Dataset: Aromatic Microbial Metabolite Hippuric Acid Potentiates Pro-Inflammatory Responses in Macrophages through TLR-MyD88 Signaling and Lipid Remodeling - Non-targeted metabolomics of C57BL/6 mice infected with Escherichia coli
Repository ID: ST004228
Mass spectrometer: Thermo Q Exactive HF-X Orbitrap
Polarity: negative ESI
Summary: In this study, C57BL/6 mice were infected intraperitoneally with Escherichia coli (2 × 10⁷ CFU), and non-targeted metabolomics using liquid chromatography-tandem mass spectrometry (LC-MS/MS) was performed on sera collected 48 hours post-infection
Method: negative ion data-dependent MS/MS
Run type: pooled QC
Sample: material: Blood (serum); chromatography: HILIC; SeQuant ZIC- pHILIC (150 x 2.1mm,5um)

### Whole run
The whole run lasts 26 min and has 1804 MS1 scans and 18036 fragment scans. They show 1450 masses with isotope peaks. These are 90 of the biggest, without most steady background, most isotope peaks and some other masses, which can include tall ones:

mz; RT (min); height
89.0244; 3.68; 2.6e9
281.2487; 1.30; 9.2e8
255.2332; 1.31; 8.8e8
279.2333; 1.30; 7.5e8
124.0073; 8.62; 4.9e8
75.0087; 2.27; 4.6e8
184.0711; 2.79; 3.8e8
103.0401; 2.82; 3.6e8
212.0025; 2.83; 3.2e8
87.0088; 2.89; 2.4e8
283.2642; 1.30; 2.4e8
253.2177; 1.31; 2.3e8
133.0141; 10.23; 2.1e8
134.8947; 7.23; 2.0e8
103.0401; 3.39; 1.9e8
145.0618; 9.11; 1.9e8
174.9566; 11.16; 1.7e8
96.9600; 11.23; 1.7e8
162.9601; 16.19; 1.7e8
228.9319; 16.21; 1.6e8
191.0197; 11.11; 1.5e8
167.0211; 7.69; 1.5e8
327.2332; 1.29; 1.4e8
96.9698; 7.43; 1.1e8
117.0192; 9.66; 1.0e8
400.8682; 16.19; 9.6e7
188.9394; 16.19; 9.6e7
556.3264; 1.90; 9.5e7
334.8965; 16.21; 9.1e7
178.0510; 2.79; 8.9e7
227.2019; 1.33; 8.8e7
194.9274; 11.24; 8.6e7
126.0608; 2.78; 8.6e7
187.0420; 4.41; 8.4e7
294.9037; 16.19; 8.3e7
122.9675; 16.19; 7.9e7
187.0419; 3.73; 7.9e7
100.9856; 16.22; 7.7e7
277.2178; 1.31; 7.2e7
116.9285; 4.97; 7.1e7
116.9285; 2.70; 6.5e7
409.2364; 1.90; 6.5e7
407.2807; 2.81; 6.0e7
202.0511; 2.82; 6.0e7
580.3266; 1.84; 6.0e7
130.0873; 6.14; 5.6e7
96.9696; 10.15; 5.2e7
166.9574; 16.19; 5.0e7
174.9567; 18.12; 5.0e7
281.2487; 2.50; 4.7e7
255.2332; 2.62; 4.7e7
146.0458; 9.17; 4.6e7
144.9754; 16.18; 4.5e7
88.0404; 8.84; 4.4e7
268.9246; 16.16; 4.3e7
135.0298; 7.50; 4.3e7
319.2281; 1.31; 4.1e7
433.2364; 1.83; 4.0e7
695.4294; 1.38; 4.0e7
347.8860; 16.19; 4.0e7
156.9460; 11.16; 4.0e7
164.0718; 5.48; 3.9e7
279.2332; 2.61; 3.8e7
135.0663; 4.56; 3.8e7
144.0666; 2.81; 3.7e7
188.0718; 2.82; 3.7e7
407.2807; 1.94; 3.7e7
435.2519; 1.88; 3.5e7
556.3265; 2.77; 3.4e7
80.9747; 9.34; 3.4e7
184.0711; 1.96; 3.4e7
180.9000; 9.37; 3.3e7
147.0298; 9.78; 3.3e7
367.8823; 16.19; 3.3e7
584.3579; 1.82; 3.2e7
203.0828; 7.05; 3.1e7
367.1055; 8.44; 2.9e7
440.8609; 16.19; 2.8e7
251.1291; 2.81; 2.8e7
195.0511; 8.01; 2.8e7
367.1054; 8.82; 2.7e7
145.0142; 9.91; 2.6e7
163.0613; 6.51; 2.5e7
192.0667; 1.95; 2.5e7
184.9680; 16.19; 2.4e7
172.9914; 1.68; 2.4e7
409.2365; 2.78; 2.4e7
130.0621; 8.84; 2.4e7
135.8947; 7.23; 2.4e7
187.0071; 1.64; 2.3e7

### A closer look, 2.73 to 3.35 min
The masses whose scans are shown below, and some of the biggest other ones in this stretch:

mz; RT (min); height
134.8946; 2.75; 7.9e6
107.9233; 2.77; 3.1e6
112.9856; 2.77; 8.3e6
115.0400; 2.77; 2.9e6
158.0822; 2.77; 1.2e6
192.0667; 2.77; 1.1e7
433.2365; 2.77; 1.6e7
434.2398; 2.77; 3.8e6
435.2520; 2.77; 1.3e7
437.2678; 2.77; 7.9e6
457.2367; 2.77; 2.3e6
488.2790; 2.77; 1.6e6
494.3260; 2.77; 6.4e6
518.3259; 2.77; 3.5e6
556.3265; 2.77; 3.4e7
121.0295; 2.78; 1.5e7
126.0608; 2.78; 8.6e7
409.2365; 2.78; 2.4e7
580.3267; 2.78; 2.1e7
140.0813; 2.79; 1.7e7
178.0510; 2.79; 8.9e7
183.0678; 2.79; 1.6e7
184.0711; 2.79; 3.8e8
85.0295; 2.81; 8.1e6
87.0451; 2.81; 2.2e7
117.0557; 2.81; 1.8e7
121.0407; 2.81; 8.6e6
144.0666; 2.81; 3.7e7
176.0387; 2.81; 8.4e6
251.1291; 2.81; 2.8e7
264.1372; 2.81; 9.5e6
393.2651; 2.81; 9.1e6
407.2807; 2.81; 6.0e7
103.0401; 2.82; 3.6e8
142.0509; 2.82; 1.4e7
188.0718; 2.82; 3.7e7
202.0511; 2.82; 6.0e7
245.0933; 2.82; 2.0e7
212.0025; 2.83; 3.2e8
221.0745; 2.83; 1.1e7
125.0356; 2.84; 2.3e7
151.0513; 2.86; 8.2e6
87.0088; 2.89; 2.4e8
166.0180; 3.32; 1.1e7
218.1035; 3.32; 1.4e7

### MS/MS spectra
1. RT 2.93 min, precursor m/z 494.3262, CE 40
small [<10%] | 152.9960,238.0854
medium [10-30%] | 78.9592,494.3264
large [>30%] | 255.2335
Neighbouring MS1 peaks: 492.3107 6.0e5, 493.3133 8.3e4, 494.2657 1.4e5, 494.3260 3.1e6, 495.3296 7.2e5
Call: Ion C24H49NO7P-, likely [M-H]- of C24H50NO7P; structure open. Class: Glycerophospholipids.
Assigned peaks: m/z 494.3264 precursor; m/z 255.2335 C16H31O2-; m/z 238.0854 C8H17NO5P-; m/z 152.9960 C3H6O5P-; m/z 78.9592 O3P-

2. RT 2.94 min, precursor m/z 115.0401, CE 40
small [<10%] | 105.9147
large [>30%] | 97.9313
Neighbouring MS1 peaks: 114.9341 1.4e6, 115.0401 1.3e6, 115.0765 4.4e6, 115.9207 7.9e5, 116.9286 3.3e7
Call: Ion formula C5H7O3-; adduct and structure open. A better scan would help confirm this. The spectrum may be mixed.

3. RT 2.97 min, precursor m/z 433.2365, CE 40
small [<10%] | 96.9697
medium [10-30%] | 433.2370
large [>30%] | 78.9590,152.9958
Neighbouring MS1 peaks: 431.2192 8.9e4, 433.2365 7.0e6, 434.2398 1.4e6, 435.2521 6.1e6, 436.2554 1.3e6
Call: Ion C21H38O7P-, likely [M-H]- of C21H39O7P; structure open. Class: Glycerophospholipids.
Assigned peaks: m/z 433.2370 precursor; m/z 152.9958 C3H6O5P-; m/z 96.9697 H2O4P-; m/z 78.9590 O3P-

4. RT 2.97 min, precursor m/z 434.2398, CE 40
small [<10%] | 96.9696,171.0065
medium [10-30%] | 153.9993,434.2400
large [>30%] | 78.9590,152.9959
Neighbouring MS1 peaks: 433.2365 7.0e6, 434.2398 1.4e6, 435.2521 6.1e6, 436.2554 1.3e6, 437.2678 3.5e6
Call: Probably LPA 18:2, C21H39O7P, as [M-H]-. What was isolated is the M+1 isotope of that ion.

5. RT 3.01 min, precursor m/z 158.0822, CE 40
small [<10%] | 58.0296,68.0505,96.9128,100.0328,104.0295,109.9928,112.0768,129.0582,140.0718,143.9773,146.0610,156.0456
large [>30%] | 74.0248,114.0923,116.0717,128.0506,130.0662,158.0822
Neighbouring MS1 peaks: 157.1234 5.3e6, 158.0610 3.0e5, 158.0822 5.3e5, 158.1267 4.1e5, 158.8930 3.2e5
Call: Ion C7H12NO3-, likely [M-H]- of C7H13NO3; structure open.
Assigned peaks: m/z 158.0822 precursor; m/z 140.0718 C7H10NO2- (H2O lost); m/z 116.0717 C5H10NO2- (C2H2O lost); m/z 114.0923 C6H12NO- (CO2 lost); m/z 74.0248 C2H4NO2- (C5H8O lost); m/z 58.0296 C2H4NO- (C5H8O2 lost)
Structure candidates for C7H13NO3 [M-H]-, most likely first: 0.10 2-methylbutyrylglycine, CCC(C)C(=O)NCC(=O)O; 0.06 Gly-C5:0, CCCCC(=O)NCC(=O)O; 0.04 C2:0 N-Acyl 5-aminovaleric acid, CC(=O)NCCCCC(=O)O; 0.80 not listed

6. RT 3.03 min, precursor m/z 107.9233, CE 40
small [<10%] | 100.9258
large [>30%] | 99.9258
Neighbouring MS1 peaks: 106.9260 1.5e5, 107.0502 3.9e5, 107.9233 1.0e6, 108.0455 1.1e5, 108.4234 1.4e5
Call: Reads as inorganic or metal-containing ion.

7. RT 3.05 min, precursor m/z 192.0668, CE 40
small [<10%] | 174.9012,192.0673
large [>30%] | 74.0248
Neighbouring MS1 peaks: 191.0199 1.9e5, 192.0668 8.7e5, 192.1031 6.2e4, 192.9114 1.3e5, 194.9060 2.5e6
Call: Ion formula C10H10NO3-; adduct and structure open.
Assigned peaks: m/z 192.0673 precursor; m/z 74.0248 C2H4NO2- (C8H6O lost)

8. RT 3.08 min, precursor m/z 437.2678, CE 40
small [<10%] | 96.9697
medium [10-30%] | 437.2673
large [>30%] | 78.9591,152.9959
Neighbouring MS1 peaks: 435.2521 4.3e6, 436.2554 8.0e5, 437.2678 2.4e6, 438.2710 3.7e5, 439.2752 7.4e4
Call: C21H43O7P, seen as [M-H]-: LPA 18:0. The spectrum gives chain length, not branching or attachment site.
Assigned peaks: m/z 437.2673 precursor; m/z 152.9959 C3H6O5P-; m/z 96.9697 H2O4P-; m/z 78.9591 O3P-

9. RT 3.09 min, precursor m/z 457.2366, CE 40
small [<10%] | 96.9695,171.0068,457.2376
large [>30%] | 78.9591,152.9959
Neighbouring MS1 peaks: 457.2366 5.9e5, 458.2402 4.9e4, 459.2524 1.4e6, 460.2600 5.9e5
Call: Ion formula C23H38O7P-; adduct and structure open. Class: Glycerophospholipids.
Assigned peaks: m/z 457.2376 precursor; m/z 171.0068 C3H8O6P-; m/z 152.9959 C3H6O5P-; m/z 96.9695 H2O4P-; m/z 78.9591 O3P-

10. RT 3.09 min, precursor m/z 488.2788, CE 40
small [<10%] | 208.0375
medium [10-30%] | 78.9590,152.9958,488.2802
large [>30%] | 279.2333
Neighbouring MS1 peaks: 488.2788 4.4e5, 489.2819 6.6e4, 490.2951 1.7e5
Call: Formula C24H44NO7P ([M-H]-), rings plus double bonds: 4. No structure assigned.
Assigned peaks: m/z 488.2802 precursor; m/z 279.2333 C18H31O2-; m/z 208.0375 C6H11NO5P-; m/z 152.9958 C3H6O5P-; m/z 78.9590 O3P-

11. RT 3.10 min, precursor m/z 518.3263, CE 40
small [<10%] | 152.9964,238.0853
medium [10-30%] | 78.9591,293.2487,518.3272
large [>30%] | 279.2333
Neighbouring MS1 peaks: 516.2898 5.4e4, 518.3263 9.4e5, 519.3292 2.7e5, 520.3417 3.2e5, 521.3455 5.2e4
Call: Tentatively the lipid LPC 18:2 (C26H50NO7P, [M-H]-).
Assigned peaks: m/z 518.3272 precursor; m/z 293.2487 C19H33O2-; m/z 279.2333 C18H31O2-; m/z 238.0853 C8H17NO5P-; m/z 78.9591 O3P-

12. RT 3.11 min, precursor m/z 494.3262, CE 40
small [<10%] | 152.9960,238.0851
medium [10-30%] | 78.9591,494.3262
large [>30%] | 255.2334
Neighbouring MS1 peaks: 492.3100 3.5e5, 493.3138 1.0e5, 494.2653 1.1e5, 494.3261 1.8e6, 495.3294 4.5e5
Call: Ion C24H49NO7P-, likely [M-H]- of C24H50NO7P; structure open. Class: Glycerophospholipids.
Assigned peaks: m/z 494.3262 precursor; m/z 255.2334 C16H31O2-; m/z 238.0851 C8H17NO5P-; m/z 152.9960 C3H6O5P-; m/z 78.9591 O3P-

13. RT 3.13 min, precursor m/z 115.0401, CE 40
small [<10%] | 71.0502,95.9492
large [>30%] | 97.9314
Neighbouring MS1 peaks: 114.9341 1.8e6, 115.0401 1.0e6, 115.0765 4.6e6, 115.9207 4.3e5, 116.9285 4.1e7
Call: Ion C5H7O3-, likely [M-H]- of C5H8O3; structure open. The spectrum may be mixed.

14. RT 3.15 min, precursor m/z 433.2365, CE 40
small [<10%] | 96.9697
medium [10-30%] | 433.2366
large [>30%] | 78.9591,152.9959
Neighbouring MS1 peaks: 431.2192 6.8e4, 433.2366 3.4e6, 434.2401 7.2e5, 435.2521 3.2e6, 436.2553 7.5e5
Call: Ion C21H38O7P-, likely [M-H]- of C21H39O7P; structure open.
Assigned peaks: m/z 433.2366 precursor; m/z 152.9959 C3H6O5P-; m/z 96.9697 H2O4P-; m/z 78.9591 O3P-

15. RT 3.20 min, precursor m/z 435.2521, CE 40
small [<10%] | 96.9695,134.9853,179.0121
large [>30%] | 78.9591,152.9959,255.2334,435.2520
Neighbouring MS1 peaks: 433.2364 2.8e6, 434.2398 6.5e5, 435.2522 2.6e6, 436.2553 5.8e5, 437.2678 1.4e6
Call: Ion formula C21H40O7P-; adduct and structure open.
Assigned peaks: m/z 435.2520 precursor; m/z 255.2334 C16H31O2- (C5H9O5P lost); m/z 179.0121 C5H8O5P-; m/z 152.9959 C3H6O5P-; m/z 78.9591 O3P-

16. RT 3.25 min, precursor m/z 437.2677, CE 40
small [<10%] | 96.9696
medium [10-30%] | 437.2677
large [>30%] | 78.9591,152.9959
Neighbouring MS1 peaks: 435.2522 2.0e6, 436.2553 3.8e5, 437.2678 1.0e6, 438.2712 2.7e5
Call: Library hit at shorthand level: LPA 18:0 | C21H43O7P | [M-H]-. Branching and the place of the chain on the backbone are not determined.
Assigned peaks: m/z 437.2677 precursor; m/z 152.9959 C3H6O5P-; m/z 96.9696 H2O4P-; m/z 78.9591 O3P-

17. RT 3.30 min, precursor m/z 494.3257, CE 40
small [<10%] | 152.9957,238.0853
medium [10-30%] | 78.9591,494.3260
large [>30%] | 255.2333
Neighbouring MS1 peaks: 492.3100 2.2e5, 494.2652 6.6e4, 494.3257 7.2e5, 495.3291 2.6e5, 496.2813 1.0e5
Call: Ion formula C24H49NO7P-; adduct and structure open.
Assigned peaks: m/z 494.3260 precursor; m/z 255.2333 C16H31O2-; m/z 238.0853 C8H17NO5P-; m/z 78.9591 O3P-

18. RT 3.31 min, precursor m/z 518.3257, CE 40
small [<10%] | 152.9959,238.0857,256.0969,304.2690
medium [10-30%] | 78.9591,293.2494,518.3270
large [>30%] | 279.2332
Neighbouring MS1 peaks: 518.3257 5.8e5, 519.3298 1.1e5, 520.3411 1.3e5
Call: Tentatively the lipid LPC 18:2 (C26H50NO7P, [M-H]-).
Assigned peaks: m/z 518.3270 precursor; m/z 293.2494 C19H33O2-; m/z 279.2332 C18H31O2-; m/z 238.0857 C8H17NO5P-; m/z 152.9959 C3H6O5P-; m/z 78.9591 O3P-

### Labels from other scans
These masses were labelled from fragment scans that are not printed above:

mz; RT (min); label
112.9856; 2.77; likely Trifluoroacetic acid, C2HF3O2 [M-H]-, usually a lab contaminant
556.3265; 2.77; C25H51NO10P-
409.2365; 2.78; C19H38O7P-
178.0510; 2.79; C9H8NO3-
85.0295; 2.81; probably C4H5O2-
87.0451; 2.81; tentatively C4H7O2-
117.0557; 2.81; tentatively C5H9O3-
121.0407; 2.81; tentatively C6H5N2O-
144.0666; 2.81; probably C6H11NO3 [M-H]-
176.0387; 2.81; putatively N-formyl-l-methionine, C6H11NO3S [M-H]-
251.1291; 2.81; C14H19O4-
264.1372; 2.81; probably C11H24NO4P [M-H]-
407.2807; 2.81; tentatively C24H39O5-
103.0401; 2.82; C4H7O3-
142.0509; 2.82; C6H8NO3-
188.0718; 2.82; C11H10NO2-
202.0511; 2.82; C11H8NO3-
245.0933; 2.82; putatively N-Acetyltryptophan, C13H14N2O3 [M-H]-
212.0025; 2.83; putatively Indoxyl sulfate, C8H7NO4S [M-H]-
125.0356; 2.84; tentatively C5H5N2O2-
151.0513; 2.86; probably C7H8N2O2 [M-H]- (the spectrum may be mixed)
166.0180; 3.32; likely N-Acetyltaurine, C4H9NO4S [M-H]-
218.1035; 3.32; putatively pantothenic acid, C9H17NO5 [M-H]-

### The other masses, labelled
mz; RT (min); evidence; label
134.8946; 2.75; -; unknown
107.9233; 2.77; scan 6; probably an inorganic or metal-containing ion
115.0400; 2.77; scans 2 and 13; probably C5H8O3 [M-H]- (the spectrum may be mixed)
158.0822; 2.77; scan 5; probably C7H13NO3 [M-H]-
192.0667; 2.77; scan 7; C10H10NO3-
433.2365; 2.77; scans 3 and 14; probably C21H39O7P [M-H]-
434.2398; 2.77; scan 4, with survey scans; probably an isotope peak of 433.2365
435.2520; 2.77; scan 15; C21H40O7P-
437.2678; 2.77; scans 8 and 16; putatively LPA 18:0, C21H43O7P [M-H]-
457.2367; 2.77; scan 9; C23H38O7P-
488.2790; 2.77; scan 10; probably C24H44NO7P [M-H]-
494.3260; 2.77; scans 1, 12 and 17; probably C24H50NO7P [M-H]-
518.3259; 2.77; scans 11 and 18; tentatively LPC 18:2, C26H50NO7P [M-H]-
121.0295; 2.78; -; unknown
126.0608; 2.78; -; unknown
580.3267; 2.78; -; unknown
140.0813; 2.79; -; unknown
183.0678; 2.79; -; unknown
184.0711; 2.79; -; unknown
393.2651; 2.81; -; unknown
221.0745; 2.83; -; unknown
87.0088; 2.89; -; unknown